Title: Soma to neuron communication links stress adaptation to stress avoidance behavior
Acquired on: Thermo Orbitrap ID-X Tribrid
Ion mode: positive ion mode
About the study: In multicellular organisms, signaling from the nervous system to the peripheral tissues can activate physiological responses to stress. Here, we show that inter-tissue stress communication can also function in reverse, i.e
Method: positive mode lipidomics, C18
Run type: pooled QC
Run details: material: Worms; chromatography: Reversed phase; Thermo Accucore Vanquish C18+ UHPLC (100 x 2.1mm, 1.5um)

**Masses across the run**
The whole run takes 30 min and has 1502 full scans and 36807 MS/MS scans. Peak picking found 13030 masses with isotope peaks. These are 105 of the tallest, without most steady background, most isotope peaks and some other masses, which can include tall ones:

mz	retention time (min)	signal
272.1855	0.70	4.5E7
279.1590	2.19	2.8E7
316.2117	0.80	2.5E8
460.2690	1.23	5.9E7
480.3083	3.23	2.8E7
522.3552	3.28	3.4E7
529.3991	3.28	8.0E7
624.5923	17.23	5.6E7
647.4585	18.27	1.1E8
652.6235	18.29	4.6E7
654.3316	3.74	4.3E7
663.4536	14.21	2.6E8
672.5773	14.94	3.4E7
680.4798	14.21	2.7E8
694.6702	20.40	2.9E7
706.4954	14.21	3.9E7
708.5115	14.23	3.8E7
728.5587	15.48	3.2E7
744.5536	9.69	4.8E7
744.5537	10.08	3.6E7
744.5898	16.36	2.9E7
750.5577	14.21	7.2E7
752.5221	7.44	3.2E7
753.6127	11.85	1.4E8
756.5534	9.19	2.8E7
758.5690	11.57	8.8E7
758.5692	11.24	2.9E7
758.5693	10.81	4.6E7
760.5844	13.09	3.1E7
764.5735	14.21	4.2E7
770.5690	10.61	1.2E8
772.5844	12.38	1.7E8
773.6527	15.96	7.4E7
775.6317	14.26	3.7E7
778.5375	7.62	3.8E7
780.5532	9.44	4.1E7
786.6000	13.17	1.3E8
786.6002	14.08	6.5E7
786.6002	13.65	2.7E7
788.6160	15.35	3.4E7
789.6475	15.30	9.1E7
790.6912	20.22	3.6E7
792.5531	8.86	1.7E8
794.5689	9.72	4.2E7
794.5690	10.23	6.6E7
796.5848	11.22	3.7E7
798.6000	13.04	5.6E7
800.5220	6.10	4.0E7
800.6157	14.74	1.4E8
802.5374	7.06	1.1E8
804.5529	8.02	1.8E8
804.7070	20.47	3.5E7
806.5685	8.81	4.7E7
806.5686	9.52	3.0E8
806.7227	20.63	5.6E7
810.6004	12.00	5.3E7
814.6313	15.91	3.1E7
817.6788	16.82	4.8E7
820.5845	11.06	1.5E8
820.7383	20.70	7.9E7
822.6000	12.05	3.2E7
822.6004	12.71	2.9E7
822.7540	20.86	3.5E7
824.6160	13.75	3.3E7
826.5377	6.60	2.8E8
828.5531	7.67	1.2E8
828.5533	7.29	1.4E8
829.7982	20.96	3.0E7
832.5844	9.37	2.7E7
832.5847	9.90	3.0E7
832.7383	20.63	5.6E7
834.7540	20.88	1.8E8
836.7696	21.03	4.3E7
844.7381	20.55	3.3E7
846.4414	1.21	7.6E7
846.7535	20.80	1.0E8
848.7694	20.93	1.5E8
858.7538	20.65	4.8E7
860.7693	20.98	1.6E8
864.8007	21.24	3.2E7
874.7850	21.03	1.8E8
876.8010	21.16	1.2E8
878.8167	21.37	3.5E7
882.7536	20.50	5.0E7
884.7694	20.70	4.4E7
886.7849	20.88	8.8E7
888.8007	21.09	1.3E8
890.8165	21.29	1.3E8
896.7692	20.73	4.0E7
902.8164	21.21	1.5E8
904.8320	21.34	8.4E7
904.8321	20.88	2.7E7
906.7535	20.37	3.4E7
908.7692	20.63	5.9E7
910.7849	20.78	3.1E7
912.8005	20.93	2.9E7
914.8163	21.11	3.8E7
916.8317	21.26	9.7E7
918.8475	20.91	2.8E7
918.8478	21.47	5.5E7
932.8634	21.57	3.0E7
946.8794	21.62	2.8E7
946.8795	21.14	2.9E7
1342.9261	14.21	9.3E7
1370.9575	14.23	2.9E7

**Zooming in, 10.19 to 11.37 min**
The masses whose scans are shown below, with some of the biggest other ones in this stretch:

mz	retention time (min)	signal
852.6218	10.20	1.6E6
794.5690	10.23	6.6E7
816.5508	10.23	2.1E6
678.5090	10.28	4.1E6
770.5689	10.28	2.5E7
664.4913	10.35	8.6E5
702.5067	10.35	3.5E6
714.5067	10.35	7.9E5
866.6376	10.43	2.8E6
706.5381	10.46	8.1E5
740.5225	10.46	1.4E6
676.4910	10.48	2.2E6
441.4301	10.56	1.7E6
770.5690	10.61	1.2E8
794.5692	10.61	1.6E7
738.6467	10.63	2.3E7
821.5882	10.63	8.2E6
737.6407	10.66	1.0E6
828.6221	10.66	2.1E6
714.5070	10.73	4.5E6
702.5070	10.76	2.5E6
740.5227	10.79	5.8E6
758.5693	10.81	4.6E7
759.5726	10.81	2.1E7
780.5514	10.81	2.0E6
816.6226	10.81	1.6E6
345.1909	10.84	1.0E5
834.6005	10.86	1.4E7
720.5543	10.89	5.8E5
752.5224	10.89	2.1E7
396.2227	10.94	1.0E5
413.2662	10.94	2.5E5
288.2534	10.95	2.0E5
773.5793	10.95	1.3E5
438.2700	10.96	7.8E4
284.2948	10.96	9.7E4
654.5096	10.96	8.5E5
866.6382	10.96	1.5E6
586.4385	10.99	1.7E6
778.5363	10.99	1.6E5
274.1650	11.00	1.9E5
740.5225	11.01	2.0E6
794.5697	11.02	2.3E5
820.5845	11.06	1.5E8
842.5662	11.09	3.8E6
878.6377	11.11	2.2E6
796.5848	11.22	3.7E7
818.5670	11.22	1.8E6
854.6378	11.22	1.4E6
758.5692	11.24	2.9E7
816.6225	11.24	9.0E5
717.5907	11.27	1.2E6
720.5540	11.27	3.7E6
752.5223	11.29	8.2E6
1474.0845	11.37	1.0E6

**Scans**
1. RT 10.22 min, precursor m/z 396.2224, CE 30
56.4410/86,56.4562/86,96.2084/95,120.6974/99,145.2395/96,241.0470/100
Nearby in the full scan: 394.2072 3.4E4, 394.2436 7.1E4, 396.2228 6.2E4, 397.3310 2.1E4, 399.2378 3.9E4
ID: Ion formula probably C17H34NO9+. This ion alone may not settle the call. Some main peaks are unassigned, so the spectrum may be mixed.

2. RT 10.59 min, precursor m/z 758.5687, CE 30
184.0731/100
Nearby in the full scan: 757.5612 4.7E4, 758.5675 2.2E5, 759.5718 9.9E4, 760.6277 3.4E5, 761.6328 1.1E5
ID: Likely formula C42H80NO8P ([M+H]+, ion C42H81NO8P+).
Peaks: 184.0731 C5H15NO4P+

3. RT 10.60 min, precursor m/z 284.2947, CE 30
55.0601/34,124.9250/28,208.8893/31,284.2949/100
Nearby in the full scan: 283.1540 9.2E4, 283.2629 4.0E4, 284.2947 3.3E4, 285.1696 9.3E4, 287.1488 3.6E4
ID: Ion formula probably C18H38NO+.

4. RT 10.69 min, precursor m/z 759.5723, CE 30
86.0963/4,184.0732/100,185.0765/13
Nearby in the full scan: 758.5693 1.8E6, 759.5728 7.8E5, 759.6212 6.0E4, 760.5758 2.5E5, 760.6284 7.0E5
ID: Lipid PC 34:2 (C42H80NO8P, [M+H]+); chains and positions are not fixed. What was isolated is the M+1 isotope of that ion.

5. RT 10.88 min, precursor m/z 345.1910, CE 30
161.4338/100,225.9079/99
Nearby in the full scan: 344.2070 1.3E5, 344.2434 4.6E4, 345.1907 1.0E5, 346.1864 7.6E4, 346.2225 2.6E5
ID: Ion formula probably C17H29O7+. This ion alone may not settle the call. Some main peaks are unassigned, so the spectrum may be mixed.

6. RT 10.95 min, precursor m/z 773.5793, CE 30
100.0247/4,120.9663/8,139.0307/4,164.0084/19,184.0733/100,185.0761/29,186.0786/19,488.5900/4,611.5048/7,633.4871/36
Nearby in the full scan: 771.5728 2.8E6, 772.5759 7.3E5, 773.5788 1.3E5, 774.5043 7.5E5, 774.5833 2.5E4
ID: The ion is C42H82N2O8P+. This ion alone may not settle the call.

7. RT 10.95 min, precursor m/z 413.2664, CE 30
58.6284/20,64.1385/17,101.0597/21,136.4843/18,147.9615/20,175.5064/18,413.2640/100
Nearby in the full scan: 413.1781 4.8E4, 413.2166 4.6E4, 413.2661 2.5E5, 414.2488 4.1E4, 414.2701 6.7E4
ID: The ion is C24H38NaO4+. This scan alone may not settle the call.

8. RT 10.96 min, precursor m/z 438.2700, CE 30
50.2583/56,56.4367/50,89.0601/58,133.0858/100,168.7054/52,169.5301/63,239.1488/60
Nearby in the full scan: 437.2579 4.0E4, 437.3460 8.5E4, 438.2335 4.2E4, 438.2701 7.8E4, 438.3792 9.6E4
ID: Ion formula probably C20H40NO9+. The call may need more than this one scan. Some main peaks are unassigned, so the spectrum may be mixed. The spectrum may be mixed.

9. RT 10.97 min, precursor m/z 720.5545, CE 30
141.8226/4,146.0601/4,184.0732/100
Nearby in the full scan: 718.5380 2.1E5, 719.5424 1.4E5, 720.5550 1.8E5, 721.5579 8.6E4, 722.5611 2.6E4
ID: Fragments are those of a phosphatidylcholine. Mass fits PC 31:0, C39H78NO8P, as [M+H]+.
Peaks: 146.0601 C9H8NO+ | 184.0732 C5H15NO4P+

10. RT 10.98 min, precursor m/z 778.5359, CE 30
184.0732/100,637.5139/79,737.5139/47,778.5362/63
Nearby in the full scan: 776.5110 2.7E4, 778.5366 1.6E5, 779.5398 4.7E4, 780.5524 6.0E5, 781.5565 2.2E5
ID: The ion is C42H78NNaO8P+. Class: Glycerophospholipids. This ion alone may not settle the call.
Peaks: 637.5139 C40H70NaO4+ | 778.5362 precursor

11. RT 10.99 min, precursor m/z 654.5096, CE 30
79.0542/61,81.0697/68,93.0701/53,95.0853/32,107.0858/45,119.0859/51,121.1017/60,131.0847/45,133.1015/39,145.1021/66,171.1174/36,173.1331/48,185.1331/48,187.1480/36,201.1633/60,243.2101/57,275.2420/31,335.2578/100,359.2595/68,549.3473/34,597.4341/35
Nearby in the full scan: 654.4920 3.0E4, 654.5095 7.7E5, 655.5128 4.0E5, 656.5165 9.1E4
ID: The ion is C41H68NO5+. Class: Glycerolipids. This scan alone may not settle the call.
Peaks: 79.0542 C6H7+ | 81.0697 C6H9+ | 93.0701 C7H9+ | 95.0853 C7H11+ | 107.0858 C8H11+ | 119.0859 C9H11+ | 121.1017 C9H13+ | 131.0847 C10H11+ | 133.1015 C10H13+ | 171.1174 C13H15+ | 173.1331 C13H17+ | 187.1480 C14H19+ | 201.1633 C15H21+ | 243.2101 C18H27+ | 335.2578 C21H35O3+ | 359.2595 C26H33N+•

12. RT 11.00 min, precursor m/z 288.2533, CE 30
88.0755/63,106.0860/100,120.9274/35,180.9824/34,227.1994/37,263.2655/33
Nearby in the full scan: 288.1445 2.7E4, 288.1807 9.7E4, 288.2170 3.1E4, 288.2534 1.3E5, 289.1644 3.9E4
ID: [M+H]+ of C16H33NO3: Lauryl diethanolamide, CCCCCCCCCCCC(=O)N(CCO)CCO, or an isomer much like it. Class: Fatty Acyls.
Peaks: 88.0755 C4H10NO+ | 106.0860 C4H12NO2+ | 227.1994 C14H27O2+ (loss of C2H7NO)
Ranked candidates for C16H33NO3 [M+H]+: Lauryl diethanolamide, CCCCCCCCCCCC(=O)N(CCO)CCO 15% | not listed 85%

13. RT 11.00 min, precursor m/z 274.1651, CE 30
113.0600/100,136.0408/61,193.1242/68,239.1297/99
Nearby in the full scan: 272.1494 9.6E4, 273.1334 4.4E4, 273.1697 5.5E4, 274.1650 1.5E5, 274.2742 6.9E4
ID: The ion is C13H24NO5+. This scan alone may not settle the call.

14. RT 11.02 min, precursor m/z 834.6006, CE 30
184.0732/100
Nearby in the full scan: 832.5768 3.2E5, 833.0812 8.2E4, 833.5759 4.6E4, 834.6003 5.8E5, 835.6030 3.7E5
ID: Likely formula C48H84NO8P ([M+H]+, ion C48H85NO8P+). Class: Glycerophospholipids.
Peaks: 184.0732 C5H15NO4P+

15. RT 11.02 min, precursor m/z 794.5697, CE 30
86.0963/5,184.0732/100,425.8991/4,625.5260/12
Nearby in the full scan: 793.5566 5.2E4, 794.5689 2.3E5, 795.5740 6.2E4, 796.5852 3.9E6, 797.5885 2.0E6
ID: The ion is C45H81NO8P+.
Peaks: 86.0963 C5H12N+ | 184.0732 C5H15NO4P+

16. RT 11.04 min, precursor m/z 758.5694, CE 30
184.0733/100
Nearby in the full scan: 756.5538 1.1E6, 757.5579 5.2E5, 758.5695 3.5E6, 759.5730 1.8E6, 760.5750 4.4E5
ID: Lipid PC 34:2 (C42H80NO8P, [M+H]+); chains and positions are not fixed.
Peaks: 184.0733 C5H15NO4P+

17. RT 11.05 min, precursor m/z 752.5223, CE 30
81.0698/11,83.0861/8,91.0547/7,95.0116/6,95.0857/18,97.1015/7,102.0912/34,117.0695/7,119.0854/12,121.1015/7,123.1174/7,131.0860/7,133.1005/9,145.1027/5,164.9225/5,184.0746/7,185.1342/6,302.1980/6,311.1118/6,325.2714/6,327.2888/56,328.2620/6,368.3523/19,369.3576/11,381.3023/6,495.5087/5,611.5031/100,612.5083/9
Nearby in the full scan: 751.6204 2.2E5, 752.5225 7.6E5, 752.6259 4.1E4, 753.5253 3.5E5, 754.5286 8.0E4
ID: The ion is C42H75NO8P+.
Peaks: 81.0698 C6H9+ | 83.0861 C6H11+ | 91.0547 C7H7+ | 95.0116 C5H3O2+ | 95.0857 C7H11+ | 97.1015 C7H13+ | 102.0912 C5H12NO+ | 117.0695 C9H9+ | 119.0854 C9H11+ | 121.1015 C9H13+ | 123.1174 C9H15+ | 131.0860 C10H11+ | 133.1005 C10H13+ | 184.0746 C12H10NO+ | 327.2888 C20H39O3+ | 328.2620 C22H34NO+ | 368.3523 C23H46NO2+ | 611.5031 C40H67O4+

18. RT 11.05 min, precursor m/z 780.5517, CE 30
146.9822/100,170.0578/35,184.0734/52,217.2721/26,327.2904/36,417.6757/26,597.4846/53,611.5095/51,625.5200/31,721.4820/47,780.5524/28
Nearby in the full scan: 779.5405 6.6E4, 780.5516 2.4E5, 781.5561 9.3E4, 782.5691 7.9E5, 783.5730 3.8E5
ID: Lipid PC 34:2 (C42H80NO8P, [M+Na]+); chains and positions are not fixed. This ion alone may not settle the call.
Peaks: 146.9822 C2H5NaO4P+ | 780.5524 precursor

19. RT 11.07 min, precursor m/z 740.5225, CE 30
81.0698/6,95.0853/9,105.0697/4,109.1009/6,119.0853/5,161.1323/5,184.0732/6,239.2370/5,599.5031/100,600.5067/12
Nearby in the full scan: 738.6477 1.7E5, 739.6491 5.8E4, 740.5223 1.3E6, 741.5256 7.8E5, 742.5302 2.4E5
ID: The ion is C41H75NO8P+.
Peaks: 81.0698 C6H9+ | 95.0853 C7H11+ | 105.0697 C8H9+ | 109.1009 C8H13+ | 119.0853 C9H11+ | 161.1323 C12H17+ | 184.0732 C5H15NO4P+ | 239.2370 C16H31O+ | 599.5031 C39H67O4+

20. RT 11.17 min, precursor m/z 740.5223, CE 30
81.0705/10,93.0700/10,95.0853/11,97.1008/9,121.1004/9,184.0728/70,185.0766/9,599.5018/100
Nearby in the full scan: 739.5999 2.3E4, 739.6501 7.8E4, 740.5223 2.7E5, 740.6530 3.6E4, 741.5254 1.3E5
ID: The ion is C41H75NO8P+.
Peaks: 81.0705 C6H9+ | 93.0700 C7H9+ | 95.0853 C7H11+ | 97.1008 C7H13+ | 121.1004 C9H13+ | 184.0728 C5H15NO4P+ | 599.5018 C39H67O4+

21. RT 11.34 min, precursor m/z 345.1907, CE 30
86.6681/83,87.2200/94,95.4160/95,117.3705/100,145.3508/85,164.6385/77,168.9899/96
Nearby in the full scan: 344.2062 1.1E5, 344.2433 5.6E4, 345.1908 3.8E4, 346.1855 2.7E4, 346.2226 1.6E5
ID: Ion formula probably C17H29O7+. This ion alone may not settle the call. Some main peaks are unassigned, so the spectrum may be mixed.

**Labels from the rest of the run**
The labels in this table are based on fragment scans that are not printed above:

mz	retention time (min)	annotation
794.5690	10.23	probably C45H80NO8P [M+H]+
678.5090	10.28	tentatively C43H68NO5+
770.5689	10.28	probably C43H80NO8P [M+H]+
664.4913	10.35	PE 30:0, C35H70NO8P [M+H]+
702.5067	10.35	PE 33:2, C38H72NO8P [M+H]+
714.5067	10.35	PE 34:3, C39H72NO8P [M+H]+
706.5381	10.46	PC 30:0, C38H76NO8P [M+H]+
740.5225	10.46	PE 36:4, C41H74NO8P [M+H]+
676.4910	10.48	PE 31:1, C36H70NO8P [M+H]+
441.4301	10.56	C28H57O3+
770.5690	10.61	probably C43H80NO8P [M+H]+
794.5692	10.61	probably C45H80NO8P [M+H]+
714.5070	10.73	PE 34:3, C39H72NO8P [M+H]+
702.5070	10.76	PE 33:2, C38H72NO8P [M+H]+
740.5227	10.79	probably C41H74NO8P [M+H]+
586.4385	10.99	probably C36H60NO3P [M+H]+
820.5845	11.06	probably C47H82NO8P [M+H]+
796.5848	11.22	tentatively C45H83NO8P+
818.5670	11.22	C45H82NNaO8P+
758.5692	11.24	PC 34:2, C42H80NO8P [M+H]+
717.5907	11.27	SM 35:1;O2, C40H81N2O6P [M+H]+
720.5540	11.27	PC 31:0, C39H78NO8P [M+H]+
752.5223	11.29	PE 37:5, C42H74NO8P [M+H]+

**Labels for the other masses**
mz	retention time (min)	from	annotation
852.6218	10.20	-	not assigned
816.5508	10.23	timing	probably [M+Na]+ of the molecule that gives 794.5690 (C45H80NO8P)
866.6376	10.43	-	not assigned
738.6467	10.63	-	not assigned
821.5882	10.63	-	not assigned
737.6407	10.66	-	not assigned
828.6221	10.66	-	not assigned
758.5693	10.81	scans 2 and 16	PC 34:2, C42H80NO8P [M+H]+
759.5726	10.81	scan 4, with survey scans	probably an isotope peak of 758.5693
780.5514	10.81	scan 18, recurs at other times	likely PC 34:2, C42H80NO8P [M+Na]+ (perhaps background, or a peak's tail)
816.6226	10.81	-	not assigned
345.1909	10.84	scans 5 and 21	tentatively C17H29O7+ (the spectrum may be mixed)
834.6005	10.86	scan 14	probably C48H84NO8P [M+H]+
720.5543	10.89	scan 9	PC 31:0, C39H78NO8P [M+H]+
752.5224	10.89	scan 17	C42H75NO8P+
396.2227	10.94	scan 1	tentatively C17H34NO9+ (the spectrum may be mixed)
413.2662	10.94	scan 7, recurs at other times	probably C24H38NaO4+ (perhaps background, or a peak's tail)
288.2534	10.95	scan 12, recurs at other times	Lauryl diethanolamide or an isomer, C16H33NO3 [M+H]+, usually a lab contaminant (perhaps background, or a peak's tail)
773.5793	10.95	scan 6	probably C42H82N2O8P+
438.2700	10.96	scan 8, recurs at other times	tentatively C20H40NO9+ (the spectrum may be mixed) (perhaps background, or a peak's tail)
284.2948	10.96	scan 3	tentatively C18H38NO+
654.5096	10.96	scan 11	probably C41H68NO5+
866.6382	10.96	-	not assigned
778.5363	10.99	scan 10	probably C42H78NNaO8P+
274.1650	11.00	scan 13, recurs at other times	probably C13H24NO5+ (perhaps background, or a peak's tail)
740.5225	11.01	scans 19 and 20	C41H75NO8P+
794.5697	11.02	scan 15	C45H81NO8P+
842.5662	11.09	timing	probably [M+Na]+ of the molecule that gives 820.5845 (C47H82NO8P)
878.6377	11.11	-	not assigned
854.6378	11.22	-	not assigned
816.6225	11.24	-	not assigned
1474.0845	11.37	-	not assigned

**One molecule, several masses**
- At 10.23 min, 2 masses probably come from one molecule, C45H80NO8P: 794.5690 [M+H]+ and 816.5508 [M+Na]+.
- At 11.06 min, 2 masses probably come from one molecule, C47H82NO8P: 820.5845 [M+H]+ and 842.5662 [M+Na]+.